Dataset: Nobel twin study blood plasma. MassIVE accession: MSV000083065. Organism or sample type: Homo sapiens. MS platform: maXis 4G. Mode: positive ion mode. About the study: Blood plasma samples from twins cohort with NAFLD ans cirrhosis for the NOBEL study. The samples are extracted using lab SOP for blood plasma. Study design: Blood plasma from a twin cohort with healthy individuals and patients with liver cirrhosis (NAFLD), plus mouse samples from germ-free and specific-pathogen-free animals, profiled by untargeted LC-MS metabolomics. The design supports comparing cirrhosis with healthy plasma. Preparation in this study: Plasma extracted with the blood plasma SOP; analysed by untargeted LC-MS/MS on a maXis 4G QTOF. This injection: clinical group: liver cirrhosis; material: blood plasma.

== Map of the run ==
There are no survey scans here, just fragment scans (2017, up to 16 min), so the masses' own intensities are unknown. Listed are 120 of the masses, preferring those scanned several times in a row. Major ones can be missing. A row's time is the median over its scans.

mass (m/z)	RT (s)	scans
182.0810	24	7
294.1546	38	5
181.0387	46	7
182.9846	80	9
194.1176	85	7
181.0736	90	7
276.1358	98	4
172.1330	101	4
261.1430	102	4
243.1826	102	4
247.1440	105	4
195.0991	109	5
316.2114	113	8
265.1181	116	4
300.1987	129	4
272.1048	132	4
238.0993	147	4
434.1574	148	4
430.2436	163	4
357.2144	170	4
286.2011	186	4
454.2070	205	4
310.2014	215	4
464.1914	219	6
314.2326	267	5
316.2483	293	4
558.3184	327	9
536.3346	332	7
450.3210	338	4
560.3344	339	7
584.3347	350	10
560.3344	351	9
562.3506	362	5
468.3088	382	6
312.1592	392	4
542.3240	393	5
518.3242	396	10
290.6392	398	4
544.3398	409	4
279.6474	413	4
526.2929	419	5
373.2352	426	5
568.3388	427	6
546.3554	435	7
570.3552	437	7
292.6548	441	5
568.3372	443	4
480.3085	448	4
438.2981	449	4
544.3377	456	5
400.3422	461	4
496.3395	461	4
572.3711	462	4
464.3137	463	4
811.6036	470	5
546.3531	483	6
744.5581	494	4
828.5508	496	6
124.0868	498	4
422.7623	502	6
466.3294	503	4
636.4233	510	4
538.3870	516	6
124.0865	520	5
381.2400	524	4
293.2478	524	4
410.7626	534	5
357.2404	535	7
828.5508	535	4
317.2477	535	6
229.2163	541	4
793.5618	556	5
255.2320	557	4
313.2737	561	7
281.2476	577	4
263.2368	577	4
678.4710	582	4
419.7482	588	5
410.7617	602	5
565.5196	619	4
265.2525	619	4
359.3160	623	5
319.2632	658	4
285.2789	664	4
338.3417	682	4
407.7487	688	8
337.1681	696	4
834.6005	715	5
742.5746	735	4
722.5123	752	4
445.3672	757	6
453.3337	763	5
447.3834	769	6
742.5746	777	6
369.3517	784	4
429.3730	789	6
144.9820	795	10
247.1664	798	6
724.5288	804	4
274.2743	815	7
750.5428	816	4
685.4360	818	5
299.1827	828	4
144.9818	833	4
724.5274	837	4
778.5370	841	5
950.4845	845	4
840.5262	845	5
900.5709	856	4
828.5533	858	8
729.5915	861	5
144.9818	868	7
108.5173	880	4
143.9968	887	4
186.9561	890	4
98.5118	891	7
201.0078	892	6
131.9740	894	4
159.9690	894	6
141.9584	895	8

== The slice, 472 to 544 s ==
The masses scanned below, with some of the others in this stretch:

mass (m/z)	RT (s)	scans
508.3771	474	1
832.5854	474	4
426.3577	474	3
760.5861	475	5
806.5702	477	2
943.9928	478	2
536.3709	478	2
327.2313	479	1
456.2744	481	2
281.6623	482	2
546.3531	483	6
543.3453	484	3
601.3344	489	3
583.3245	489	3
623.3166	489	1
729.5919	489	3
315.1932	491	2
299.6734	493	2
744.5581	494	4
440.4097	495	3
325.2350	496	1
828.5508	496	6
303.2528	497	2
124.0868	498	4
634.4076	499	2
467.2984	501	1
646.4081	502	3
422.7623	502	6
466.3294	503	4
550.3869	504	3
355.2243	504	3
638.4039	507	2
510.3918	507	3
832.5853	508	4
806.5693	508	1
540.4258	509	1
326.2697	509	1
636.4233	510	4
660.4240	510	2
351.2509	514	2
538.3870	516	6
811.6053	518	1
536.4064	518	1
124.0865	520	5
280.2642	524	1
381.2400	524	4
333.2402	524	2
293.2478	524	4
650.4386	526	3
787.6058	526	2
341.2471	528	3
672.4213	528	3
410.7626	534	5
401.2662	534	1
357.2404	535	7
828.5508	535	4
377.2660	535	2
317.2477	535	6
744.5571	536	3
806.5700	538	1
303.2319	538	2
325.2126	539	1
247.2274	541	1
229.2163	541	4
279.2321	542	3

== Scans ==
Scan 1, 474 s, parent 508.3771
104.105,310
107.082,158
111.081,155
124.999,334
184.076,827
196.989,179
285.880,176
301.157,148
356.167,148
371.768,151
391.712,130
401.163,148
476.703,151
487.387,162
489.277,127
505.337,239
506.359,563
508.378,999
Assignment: Ion formula probably C26H55NO6P+.

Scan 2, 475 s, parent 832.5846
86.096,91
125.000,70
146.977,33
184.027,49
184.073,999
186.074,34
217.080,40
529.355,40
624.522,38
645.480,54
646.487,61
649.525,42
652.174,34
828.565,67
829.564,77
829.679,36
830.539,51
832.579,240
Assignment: Ion C48H83NO8P+, likely [M+H]+ of C48H82NO8P; structure open. Confidence 0.98. Class: Glycerophospholipids.
Annotated peaks: 832.579: precursor | 184.073: C5H15NO4P+ | 125.000: C2H6O4P+ | 86.096: C5H12N+

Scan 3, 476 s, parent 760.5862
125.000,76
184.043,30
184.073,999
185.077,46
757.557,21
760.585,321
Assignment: PC 34:1, C42H82NO8P, [M+H]+; phosphatidylcholine by its class-specific fragments. Sum composition; the individual chains are not resolved.
Annotated peaks: 760.585: precursor | 184.073: C5H15NO4P+ | 125.000: C2H6O4P+

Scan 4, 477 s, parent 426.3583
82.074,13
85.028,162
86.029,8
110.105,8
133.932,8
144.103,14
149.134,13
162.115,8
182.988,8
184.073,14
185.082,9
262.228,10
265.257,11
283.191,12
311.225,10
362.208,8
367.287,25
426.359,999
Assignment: The ion is C25H48NO4+. Confidence 0.99. Class: Fatty Acyls.
Annotated peaks: 426.359: precursor | 85.028: C4H5O2+

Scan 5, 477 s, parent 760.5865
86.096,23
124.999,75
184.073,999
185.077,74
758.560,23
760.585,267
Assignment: phosphatidylcholine; PC 34:1; C42H82NO8P; [M+H]+. Only the total of carbons and double bonds is known.
Annotated peaks: 760.585: precursor | 184.073: C5H15NO4P+ | 124.999: C2H6O4P+

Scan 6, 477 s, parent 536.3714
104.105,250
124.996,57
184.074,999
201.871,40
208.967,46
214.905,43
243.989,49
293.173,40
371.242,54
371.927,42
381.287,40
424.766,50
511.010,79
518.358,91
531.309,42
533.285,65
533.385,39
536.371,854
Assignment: [M+H]+ of LPC 19:1, C27H54NO7P (rule-based lipid annotation). Double-bond position and branching are not determined.
Annotated peaks: 536.371: precursor | 518.358: C27H53NO6P+ (H2O lost)

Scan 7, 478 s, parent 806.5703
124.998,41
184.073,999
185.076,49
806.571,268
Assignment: Level 3: PC 38:6 | C46H80NO8P | [M+H]+. Sum composition; the individual chains are not resolved.
Annotated peaks: 806.571: precursor | 184.073: C5H15NO4P+

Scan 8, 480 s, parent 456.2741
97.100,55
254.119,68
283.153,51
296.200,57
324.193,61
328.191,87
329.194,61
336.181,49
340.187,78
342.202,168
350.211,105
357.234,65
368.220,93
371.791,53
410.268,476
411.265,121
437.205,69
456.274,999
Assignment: The ion is C27H38NO5+. Confidence 0.91.
Annotated peaks: 456.274: precursor | 410.268: C26H36NO3+ (CH2O2 lost) | 368.220: C23H30NO3+ (C4H8O2 lost) | 350.211: C23H28NO2+ (C4H10O3 lost) | 328.191: C20H26NO3+ (C7H12O2 lost) | 324.193: C18H28O5+• | 296.200: C20H26NO+ (C7H12O4 lost) | 283.153: C15H23O5+ (C12H15N lost)

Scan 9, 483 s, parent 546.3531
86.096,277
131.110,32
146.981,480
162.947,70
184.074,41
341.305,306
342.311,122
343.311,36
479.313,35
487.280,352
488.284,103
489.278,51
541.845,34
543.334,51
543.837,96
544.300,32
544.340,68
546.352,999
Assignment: Probably LPC 18:0, C26H54NO7P, as [M+Na]+. Confidence 0.73.
Annotated peaks: 546.352: precursor | 487.280: C23H45NaO7P+ (C3H9N lost) | 479.313: C24H48O7P+ (C2H6NNa lost) | 341.305: C21H41O3+ | 146.981: C2H5NaO4P+ | 86.096: C5H12N+

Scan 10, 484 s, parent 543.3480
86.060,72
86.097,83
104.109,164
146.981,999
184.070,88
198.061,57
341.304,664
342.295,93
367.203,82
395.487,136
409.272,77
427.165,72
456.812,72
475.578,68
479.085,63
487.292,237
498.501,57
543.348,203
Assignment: Low-mass fragments fit 86.097 C5H12N+, 86.060 C4H8NO+.

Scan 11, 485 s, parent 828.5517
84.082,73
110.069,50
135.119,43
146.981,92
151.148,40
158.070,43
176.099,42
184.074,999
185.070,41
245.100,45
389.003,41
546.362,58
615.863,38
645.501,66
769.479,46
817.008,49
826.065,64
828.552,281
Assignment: Ion C48H79NO8P+, likely [M+H]+ of C48H78NO8P; structure open. Confidence 0.74.
Annotated peaks: 828.552: precursor | 769.479: C45H70O8P+ (C3H9N lost) | 184.074: C5H15NO4P+ | 151.148: C11H19+

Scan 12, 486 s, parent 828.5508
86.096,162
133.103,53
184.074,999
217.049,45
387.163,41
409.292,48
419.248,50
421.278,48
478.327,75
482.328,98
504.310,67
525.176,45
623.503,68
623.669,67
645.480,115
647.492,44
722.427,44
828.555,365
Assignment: Fragments are those of a phosphatidylcholine. Mass fits PC 40:9, C48H78NO8P, as [M+H]+.
Annotated peaks: 828.555: precursor | 623.503: C41H67O4+ | 504.310: C32H42NO4+ | 478.327: C24H49NO6P+ | 217.049: C12H9O4+ | 184.074: C5H15NO4P+ | 86.096: C5H12N+

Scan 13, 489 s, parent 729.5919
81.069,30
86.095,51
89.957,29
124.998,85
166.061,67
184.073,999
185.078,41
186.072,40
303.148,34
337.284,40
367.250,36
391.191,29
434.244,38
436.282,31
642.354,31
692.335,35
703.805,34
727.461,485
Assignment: Fragments are those of a sphingomyelin. Mass fits SM 36:2;O2, C41H81N2O6P, as [M+H]+.
Annotated peaks: 184.073: C5H15NO4P+ | 124.998: C4HN2O3+

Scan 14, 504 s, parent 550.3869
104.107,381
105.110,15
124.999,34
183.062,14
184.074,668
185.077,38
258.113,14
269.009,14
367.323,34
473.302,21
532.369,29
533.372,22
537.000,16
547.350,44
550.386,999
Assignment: LPC 20:1, C28H56NO7P, [M+H]+; lysophosphatidylcholine by its class-specific fragments.
Annotated peaks: 550.386: precursor | 184.074: C5H15NO4P+ | 124.999: C2H6O4P+ | 104.107: C5H14NO+

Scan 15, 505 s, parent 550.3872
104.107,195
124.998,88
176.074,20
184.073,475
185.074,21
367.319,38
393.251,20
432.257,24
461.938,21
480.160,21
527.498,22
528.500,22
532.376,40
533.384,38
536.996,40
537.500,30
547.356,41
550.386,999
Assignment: Level 3: LPC 20:1 | C28H56NO7P | [M+H]+.
Annotated peaks: 550.386: precursor | 532.376: C28H55NO6P+ (H2O lost) | 367.319: C23H43O3+ (C5H14NO4P lost) | 184.073: C5H15NO4P+ | 104.107: C5H14NO+

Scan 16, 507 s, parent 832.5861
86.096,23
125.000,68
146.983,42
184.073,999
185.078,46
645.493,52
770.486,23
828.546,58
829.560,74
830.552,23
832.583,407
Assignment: Ion C48H83NO8P+, likely [M+H]+ of C48H82NO8P; structure open. Confidence 0.95.
Annotated peaks: 832.583: precursor | 184.073: C5H15NO4P+ | 125.000: C2H6O4P+

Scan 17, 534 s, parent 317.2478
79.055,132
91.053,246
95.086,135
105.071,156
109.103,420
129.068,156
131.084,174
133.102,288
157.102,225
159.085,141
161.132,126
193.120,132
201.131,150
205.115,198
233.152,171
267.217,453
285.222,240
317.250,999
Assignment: Mass differences fit CH4O to 285.222. Low-mass fragments fit 161.132 C12H17+, 95.086 C7H11+.

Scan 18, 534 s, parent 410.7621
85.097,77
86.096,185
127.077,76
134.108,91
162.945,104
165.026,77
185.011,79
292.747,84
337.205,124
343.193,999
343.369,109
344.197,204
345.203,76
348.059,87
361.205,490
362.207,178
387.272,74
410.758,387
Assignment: Low-mass fragments fit 86.096 C5H12N+. Commonly read as 86.096 (leucine or isoleucine immonium), though other structures fit.

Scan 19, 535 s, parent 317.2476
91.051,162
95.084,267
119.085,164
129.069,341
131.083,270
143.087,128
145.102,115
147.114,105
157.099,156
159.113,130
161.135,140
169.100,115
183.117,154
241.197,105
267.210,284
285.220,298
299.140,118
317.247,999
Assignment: The ion is C21H33O2+.

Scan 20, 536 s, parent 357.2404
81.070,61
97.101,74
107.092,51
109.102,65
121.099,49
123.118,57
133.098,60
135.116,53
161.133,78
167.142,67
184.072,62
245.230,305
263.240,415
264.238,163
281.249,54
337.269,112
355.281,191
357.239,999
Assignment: The ion is C21H32F3O+. A better scan would help confirm this. Some main peaks are unassigned, so the spectrum may be mixed.

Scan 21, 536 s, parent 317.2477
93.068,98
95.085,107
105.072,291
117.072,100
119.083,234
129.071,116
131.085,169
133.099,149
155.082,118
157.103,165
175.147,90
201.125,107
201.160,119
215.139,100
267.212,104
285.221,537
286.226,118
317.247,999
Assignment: The ion is C21H33O2+.

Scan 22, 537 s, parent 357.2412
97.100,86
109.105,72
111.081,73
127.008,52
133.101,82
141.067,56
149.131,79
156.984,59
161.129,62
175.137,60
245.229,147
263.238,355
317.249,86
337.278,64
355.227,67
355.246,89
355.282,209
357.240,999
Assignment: Ion formula probably C21H32F3O+. A better scan would help confirm this.

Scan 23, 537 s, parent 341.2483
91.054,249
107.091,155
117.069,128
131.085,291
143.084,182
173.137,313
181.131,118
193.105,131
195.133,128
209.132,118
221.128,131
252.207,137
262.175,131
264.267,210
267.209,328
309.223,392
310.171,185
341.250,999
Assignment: Low-mass fragments fit 131.085 C10H11+, 117.069 C9H9+, 91.054 C7H7+. Commonly read as 91.054 (benzyl or tropylium), though other structures fit.

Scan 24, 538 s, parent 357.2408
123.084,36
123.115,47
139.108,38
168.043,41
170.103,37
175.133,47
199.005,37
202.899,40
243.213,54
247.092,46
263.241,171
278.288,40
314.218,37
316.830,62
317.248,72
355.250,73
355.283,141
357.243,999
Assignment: Low-mass fragments fit 170.103 C6H12N5O+.

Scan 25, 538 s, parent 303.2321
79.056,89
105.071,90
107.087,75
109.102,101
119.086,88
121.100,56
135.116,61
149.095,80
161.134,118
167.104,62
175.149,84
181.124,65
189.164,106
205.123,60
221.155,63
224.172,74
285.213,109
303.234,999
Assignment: Low-mass fragments fit 135.116 C10H15+, 121.100 C9H13+, 119.086 C9H11+.

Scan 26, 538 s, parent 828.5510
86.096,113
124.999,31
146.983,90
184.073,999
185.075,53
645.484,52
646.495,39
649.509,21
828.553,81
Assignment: Ion formula probably C46H80NNaO8P+. Confidence 0.63.
Annotated peaks: 828.553: precursor | 86.096: C5H12N+

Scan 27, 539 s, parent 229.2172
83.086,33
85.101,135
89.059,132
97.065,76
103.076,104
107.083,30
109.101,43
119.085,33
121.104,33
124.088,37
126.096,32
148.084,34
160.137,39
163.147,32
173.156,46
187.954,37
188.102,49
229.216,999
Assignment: Ion formula probably C14H29O2+. A better scan would help confirm this.

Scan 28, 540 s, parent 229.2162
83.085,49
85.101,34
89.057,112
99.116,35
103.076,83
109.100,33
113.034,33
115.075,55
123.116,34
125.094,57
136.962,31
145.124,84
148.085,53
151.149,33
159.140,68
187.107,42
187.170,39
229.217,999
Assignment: The ion is C14H29O2+.

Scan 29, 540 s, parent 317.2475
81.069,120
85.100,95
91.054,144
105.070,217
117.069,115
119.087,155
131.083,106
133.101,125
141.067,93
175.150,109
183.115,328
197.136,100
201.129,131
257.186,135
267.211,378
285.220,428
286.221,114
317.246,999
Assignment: The ion is C21H33O2+. A better scan would help confirm this.

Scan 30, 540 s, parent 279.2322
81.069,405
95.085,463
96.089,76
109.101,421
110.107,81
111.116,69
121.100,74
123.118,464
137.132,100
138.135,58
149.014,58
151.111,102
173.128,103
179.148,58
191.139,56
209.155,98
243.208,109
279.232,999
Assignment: Ion C18H31O2+, likely [M+H]+ of C18H30O2; structure open. A better scan would help confirm this. Confidence 0.72.
Annotated peaks: 279.232: precursor | 151.111: C10H15O+ (C8H16O lost) | 137.132: C10H17+ (C8H14O2 lost) | 121.100: C9H13+ (C9H18O2 lost) | 111.116: C8H15+ (C10H16O2 lost) | 109.101: C8H13+ (C10H18O2 lost) | 95.085: C7H11+ (C11H20O2 lost) | 81.069: C6H9+ (C12H22O2 lost)

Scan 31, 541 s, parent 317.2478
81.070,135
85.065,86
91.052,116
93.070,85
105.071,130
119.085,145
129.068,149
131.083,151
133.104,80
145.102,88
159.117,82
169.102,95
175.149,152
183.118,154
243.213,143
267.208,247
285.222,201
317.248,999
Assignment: The ion is C21H33O2+. A better scan would help confirm this.

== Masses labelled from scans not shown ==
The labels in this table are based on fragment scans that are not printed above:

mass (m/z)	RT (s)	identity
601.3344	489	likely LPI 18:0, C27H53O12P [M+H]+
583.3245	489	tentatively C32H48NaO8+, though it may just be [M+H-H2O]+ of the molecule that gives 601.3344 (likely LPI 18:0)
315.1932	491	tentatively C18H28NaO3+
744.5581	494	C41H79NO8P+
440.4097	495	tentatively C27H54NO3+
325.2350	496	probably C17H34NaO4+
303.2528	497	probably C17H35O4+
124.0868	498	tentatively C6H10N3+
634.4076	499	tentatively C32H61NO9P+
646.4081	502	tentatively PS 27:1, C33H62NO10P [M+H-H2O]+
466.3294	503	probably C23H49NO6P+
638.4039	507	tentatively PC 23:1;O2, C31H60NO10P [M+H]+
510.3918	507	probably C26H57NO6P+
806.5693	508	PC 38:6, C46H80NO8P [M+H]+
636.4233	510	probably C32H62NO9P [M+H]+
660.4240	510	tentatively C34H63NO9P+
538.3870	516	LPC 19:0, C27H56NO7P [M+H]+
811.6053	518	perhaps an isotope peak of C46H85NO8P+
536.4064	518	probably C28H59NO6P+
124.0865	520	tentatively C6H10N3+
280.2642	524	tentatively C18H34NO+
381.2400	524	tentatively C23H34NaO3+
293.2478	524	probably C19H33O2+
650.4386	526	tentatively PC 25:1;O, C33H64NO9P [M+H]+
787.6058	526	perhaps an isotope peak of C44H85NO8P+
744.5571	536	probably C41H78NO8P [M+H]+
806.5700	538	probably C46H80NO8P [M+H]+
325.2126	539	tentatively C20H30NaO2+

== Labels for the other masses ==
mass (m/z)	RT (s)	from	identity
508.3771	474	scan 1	tentatively C26H55NO6P+
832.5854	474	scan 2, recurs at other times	probably C48H82NO8P [M+H]+ (perhaps background, or a peak's tail)
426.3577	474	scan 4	C25H48NO4+
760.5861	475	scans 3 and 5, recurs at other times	PC 34:1, C42H82NO8P [M+H]+ (perhaps background, or a peak's tail)
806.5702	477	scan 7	PC 38:6, C46H80NO8P [M+H]+
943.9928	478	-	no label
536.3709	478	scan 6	LPC 19:1, C27H54NO7P [M+H]+
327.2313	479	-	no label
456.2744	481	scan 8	C27H38NO5+
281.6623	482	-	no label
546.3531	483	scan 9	likely LPC 18:0, C26H54NO7P [M+Na]+
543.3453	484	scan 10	no label
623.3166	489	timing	probably [M+Na]+ of the molecule that gives 601.3344 (likely LPI 18:0)
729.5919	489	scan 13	SM 36:2;O2, C41H81N2O6P [M+H]+
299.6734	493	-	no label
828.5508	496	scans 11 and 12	PC 40:9, C48H78NO8P [M+H]+
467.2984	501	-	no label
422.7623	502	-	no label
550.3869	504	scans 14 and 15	LPC 20:1, C28H56NO7P [M+H]+
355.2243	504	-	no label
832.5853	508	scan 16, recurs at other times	probably C48H82NO8P [M+H]+ (perhaps background, or a peak's tail)
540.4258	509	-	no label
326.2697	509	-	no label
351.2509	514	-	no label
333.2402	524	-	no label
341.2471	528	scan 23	no label
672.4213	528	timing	probably [M+Na]+ of the molecule that gives 650.4386 (tentatively PC 25:1;O)
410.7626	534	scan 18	no label
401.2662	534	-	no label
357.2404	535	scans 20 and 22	probably C21H32F3O+ (the spectrum may be mixed)
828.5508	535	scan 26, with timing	probably [M+Na]+ of the molecule that gives 806.5700 (C46H80NO8P)
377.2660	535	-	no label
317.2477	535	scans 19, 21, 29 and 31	probably C21H33O2+
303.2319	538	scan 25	no label
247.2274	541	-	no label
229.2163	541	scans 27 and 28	tentatively C14H29O2+
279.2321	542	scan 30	probably C18H30O2 [M+H]+

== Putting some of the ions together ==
- At 489 s, 2 masses probably come from one molecule, likely LPI 18:0 (C27H53O12P): 601.3344 [M+H]+ and 623.3166 [M+Na]+.
- At 526 s, 2 masses probably come from one molecule, tentatively PC 25:1;O (C33H64NO9P): 650.4386 [M+H]+ and 672.4213 [M+Na]+.
- At 538 s, 2 masses probably come from one molecule, C46H80NO8P: 806.5700 [M+H]+ and 828.5508 [M+Na]+.